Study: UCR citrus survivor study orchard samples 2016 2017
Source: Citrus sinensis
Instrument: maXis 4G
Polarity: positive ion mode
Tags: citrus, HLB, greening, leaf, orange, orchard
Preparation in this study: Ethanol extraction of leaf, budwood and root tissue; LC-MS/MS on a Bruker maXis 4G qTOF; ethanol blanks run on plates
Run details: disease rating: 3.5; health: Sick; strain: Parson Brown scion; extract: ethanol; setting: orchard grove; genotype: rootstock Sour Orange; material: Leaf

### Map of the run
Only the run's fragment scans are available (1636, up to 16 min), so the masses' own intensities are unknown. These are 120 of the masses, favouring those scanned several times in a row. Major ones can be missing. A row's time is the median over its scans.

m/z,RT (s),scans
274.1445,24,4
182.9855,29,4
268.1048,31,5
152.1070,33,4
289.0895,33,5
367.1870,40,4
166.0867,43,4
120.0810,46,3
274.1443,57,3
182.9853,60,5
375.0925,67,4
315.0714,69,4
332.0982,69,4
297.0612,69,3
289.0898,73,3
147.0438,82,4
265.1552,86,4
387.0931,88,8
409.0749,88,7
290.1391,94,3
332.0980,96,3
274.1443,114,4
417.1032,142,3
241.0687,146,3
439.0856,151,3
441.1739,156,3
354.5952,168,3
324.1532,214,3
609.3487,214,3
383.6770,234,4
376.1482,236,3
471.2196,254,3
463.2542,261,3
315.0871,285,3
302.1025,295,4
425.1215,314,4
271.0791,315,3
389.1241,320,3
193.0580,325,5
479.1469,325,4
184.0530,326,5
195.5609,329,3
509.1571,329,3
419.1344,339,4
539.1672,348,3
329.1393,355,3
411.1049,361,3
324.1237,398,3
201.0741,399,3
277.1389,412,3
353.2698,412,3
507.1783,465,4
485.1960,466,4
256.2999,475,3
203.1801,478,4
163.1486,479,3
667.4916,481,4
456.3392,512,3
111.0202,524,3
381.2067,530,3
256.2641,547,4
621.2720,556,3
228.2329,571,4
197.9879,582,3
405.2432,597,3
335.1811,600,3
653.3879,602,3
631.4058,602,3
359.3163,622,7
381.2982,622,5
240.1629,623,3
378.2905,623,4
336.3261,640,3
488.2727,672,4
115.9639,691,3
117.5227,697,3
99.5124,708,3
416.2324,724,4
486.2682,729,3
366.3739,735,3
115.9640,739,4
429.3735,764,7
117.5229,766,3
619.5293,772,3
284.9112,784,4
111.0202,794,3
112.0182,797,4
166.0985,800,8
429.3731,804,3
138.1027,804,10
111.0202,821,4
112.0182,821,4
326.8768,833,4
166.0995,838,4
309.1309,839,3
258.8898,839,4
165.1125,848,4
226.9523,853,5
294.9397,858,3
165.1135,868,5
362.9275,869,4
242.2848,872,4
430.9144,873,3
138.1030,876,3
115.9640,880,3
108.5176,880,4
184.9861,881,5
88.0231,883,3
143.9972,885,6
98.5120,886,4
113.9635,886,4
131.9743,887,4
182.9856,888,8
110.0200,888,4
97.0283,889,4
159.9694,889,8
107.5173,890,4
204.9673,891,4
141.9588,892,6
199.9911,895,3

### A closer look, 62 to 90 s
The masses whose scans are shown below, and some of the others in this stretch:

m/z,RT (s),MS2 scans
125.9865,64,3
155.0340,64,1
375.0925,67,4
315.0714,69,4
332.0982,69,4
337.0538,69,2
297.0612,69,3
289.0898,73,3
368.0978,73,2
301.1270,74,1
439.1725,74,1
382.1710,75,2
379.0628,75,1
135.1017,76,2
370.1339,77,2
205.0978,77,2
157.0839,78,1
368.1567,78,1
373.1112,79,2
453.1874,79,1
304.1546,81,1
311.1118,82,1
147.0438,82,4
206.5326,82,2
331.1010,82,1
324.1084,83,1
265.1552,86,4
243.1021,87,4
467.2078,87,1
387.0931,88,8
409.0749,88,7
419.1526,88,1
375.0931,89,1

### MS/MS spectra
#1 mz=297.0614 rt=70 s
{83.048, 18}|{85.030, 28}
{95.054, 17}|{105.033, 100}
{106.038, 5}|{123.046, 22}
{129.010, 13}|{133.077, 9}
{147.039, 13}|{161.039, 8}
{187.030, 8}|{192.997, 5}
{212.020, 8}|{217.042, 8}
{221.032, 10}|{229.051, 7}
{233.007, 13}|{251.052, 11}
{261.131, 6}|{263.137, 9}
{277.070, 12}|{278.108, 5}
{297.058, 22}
Ion formula probably C13H13O8+. This scan alone may not settle the call.
Assigned peaks: 83.048 C5H7O+; 85.030 C4H5O2+; 105.033 C7H5O+ (C6H8O7 lost); 192.997 C5H5O8+ (C8H8 lost); 297.058 C13H13O8+ precursor

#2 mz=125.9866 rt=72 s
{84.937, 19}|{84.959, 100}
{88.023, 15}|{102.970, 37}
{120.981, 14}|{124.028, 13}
Likely calcium adduct ion: CaC3H4NO2+.

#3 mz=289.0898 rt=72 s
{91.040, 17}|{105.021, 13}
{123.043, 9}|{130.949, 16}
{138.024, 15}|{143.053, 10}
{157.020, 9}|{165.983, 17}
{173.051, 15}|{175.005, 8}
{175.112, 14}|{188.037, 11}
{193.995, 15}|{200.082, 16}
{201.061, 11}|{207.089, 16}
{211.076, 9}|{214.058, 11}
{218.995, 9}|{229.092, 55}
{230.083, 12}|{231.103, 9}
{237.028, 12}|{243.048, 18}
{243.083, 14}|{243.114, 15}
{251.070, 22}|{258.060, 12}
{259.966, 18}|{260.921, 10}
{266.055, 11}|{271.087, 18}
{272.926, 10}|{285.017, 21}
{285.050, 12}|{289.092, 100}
Mass differences fit CH2O2 to 243.083, C2H6O to 243.048, C2H5NO2 to 214.058.

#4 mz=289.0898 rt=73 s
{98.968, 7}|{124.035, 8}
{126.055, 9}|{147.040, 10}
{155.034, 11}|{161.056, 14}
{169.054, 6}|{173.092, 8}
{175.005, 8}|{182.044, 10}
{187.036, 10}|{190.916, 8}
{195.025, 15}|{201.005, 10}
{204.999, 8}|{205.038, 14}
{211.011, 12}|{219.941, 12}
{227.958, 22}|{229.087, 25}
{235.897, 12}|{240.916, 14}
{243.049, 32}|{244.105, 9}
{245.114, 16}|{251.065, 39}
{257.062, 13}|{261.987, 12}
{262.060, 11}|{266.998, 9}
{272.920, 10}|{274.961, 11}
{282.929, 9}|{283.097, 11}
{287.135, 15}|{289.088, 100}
Mass differences fit CH4O to 257.062, C2H6O to 243.049.

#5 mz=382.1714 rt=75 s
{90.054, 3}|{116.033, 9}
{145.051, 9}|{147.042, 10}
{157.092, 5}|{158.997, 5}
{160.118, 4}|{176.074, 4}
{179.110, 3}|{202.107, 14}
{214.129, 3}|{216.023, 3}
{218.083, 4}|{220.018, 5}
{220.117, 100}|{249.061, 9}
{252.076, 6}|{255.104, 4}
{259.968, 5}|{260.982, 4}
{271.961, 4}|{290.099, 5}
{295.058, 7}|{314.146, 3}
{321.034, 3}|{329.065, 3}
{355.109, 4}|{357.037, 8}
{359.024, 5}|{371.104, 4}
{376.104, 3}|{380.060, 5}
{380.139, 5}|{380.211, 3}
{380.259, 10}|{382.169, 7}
[M+H]+ of C16H23N5O6; a weak lead is Zeatin-o-glucoside, CC(=CCNc1ncnc2nc[nH]c12)COC1OC(CO)C(O)C(O)C1O or something close to it.
Assigned peaks: 116.033 C4H6NO3+; 249.061 C10H9N4O4+ (C6H15NO2 lost); 252.076 C14H10N3O2+; 382.169 C16H24N5O6+ precursor

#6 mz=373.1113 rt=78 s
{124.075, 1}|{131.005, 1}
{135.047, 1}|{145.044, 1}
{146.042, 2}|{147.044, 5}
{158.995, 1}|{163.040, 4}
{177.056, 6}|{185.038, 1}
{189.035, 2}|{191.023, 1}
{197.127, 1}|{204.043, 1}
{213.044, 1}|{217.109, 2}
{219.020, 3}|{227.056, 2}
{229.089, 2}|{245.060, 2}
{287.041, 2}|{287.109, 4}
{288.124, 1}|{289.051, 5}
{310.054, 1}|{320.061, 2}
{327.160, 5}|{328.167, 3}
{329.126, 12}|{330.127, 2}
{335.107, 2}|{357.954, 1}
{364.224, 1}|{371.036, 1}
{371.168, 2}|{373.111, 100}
Ion formula probably C14H22NaO10+. This scan alone may not settle the call.

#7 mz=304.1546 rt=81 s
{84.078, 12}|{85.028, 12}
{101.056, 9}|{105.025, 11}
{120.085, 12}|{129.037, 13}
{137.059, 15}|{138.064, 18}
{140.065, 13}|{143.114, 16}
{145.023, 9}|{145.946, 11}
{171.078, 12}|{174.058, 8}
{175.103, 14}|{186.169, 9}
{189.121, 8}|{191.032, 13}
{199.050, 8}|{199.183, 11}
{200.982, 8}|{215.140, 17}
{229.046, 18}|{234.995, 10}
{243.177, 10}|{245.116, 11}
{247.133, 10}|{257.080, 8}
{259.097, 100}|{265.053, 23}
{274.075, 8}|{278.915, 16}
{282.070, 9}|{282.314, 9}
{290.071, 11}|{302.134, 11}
Ion formula probably C17H22NO4+. Much of the strong signal is not assigned to this ion.

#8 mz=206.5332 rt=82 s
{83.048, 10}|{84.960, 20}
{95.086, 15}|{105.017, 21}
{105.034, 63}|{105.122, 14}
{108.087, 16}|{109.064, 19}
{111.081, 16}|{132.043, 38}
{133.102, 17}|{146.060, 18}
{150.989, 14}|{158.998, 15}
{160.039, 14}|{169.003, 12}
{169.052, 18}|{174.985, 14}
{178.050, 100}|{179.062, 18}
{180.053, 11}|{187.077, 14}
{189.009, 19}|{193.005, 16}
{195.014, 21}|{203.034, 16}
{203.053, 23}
Unknown.

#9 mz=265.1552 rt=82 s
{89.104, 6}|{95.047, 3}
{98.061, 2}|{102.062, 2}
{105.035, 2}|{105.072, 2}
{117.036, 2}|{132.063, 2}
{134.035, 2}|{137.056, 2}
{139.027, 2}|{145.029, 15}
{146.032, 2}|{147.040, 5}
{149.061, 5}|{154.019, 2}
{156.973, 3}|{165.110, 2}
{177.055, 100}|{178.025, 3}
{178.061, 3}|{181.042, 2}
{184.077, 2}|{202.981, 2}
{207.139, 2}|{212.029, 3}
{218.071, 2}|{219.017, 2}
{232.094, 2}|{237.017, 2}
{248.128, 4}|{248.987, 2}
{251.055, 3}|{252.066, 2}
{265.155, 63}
[M+H]+ of C14H20N2O3, probably Feruloylputrescine, COc1cc(C=CC(=O)NCCCCN)ccc1O. Likely class: Cinnamic acids and derivatives. This scan alone may not settle the call.
Assigned peaks: 145.029 C9H5O2+; 177.055 C10H9O3+ feruloyl acylium; 248.128 C14H18NO3+ (NH3 lost); 265.155 C14H21N2O3+ precursor
Ranked candidates for C14H20N2O3 [M+H]+: Feruloylputrescine, COc1cc(C=CC(=O)NCCCCN)ccc1O (0.74); not listed (0.26)

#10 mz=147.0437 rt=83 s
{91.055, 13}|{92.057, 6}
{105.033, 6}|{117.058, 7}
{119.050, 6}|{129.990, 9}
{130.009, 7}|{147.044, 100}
Ion formula probably C9H7O2+.

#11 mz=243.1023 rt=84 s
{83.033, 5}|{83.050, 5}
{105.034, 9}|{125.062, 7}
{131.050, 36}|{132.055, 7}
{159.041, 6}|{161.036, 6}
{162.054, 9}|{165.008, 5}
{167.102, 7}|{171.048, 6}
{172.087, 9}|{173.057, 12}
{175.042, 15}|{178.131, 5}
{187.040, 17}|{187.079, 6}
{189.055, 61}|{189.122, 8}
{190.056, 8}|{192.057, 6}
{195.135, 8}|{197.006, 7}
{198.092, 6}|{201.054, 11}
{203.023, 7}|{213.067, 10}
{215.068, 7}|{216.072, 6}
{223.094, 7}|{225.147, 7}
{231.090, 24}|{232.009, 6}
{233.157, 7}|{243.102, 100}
Ion formula probably C15H15O3+.

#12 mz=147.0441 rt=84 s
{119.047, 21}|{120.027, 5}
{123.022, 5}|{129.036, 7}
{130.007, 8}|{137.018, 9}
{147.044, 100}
Composition C9H7O2+; not identified further. This scan alone may not settle the call.

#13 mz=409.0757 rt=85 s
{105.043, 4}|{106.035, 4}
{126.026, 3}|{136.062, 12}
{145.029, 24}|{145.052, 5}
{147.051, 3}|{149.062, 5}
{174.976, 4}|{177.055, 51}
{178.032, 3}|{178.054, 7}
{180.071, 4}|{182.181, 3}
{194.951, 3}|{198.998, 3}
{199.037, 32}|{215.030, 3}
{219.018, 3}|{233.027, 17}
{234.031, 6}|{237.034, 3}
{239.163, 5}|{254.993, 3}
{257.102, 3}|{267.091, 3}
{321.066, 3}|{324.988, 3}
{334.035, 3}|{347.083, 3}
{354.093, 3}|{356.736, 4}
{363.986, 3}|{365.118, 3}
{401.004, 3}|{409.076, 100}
[M+Na]+ of C16H18O11, probably O-Feruloylgalactaric acid, COc1cc(C=CC(=O)OC(C(=O)O)C(O)C(O)C(O)C(=O)O)ccc1O. Likely class: Organooxygen compounds. This scan alone may not settle the call.
Assigned peaks: 145.029 C9H5O2+; 177.055 C10H9O3+ feruloyl acylium; 215.030 C10H8NaO4+ (C6H10O7 lost); 257.102 C12H17O6+ (C4HNaO5 lost); 409.076 C16H18NaO11+ precursor
Ranked candidates for C16H18O11 [M+Na]+: O-Feruloylgalactaric acid, COc1cc(C=CC(=O)OC(C(=O)O)C(O)C(O)C(O)C(=O)O)ccc1O (0.80); not listed (0.20)

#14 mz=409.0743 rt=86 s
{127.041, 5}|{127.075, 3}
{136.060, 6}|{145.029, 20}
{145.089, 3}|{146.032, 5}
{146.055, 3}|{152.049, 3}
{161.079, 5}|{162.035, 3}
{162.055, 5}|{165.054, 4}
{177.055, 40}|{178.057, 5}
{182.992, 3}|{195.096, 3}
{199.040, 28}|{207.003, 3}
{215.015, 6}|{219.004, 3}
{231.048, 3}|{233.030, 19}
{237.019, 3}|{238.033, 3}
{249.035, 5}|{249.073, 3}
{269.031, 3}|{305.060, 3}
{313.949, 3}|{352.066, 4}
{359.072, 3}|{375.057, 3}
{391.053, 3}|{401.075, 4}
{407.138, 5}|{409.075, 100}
Ion formula probably C16H18NaO11+.
Assigned peaks: 127.075 C7H11O2+; 145.029 C9H5O2+; 165.054 C9H9O3+; 177.055 C10H9O3+; 199.040 C12H7O3+; 215.015 C6H8NaO7+ (C10H10O4 lost); 233.030 C8H9O8+ (C8H9NaO3 lost); 249.035 C10H10NaO6+ (C6H8O5 lost); 269.031 C11H9O8+ (C5H9NaO3 lost); 305.060 C13H14NaO7+ (C3H4O4 lost); 409.075 C16H18NaO11+ precursor
Ranked candidates for C16H18O11 [M+Na]+: O-Feruloylgalactaric acid, COc1cc(C=CC(=O)OC(C(=O)O)C(O)C(O)C(O)C(=O)O)ccc1O (0.18); COc1cc(C=CC(=O)OC(C(O)C(=O)O)C(O)C(O)C(=O)O)ccc1O (in silico) (0.03); not listed (0.79)

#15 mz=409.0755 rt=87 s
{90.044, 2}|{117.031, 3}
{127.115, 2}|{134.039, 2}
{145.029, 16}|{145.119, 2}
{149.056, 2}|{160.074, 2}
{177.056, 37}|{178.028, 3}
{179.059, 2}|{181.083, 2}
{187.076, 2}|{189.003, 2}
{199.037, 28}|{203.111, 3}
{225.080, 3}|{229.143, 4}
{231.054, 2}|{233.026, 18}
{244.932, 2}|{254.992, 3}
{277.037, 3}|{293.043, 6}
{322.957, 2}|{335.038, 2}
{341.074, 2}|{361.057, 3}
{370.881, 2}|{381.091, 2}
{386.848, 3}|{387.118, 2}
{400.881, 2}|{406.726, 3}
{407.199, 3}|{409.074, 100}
Composition C16H18NaO11+; not identified further. Likely class: Organooxygen compounds. This scan alone may not settle the call.
Assigned peaks: 117.031 C6H6NaO+; 145.029 C9H5O2+; 181.083 C8H14NaO3+; 187.076 C12H11O2+; 189.003 C6H5O7+; 233.026 C6H10NaO8+ (C10H8O3 lost); 409.074 C16H18NaO11+ precursor

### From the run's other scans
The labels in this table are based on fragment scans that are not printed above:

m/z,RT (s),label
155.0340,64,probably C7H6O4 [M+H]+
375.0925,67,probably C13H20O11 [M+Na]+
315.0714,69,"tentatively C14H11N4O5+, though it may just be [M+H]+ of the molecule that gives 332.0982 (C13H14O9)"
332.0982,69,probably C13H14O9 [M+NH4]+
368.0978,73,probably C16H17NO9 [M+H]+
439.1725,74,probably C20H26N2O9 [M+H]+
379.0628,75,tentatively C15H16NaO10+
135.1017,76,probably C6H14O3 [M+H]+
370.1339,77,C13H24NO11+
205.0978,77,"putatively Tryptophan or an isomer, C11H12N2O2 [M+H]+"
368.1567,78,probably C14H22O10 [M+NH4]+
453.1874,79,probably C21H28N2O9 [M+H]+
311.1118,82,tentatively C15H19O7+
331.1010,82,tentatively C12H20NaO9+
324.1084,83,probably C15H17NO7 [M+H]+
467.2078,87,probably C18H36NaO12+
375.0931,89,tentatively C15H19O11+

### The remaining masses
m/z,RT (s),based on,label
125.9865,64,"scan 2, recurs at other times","probably a calcium adduct ion (perhaps background, or a peak's tail)"
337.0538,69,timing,probably [M+Na]+ of the molecule that gives 332.0982 (C13H14O9)
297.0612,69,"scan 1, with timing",probably [M+H-H2O]+ of the molecule that gives 332.0982 (C13H14O9)
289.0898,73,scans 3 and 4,no label
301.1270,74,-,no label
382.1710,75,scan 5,"tentatively Zeatin-o-glucoside or an isomer, C16H23N5O6 [M+H]+"
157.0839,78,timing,probably [M+Na]+ of the molecule that gives 135.1017 (C6H14O3)
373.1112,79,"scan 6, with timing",probably [M+Na]+ of the molecule that gives 368.1567 (C14H22O10)
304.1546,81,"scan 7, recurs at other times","tentatively C17H22NO4+ (the spectrum may be mixed) (perhaps background, or a peak's tail)"
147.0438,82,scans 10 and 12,tentatively C9H7O2+
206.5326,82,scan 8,no label
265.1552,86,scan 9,"likely Feruloylputrescine, C14H20N2O3 [M+H]+"
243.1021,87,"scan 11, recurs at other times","tentatively C15H15O3+ (perhaps background, or a peak's tail)"
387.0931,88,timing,probably [M+H]+ of the molecule that gives 409.0749 (likely O-Feruloylgalactaric acid)
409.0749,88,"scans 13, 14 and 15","likely O-Feruloylgalactaric acid, C16H18O11 [M+Na]+"
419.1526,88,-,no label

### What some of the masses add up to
- At 69 s, 3 masses probably come from one molecule, C13H14O9: 332.0982 [M+NH4]+, 337.0538 [M+Na]+ and 297.0612 [M+H-H2O]+.
- At 76 s, 2 masses probably come from one molecule, C6H14O3: 135.1017 [M+H]+ and 157.0839 [M+Na]+.
- At 78 s, 2 masses probably come from one molecule, C14H22O10: 368.1567 [M+NH4]+ and 373.1112 [M+Na]+.
- At 88 s, 2 masses probably come from one molecule, likely O-Feruloylgalactaric acid (C16H18O11): 409.0749 [M+Na]+ and 387.0931 [M+H]+.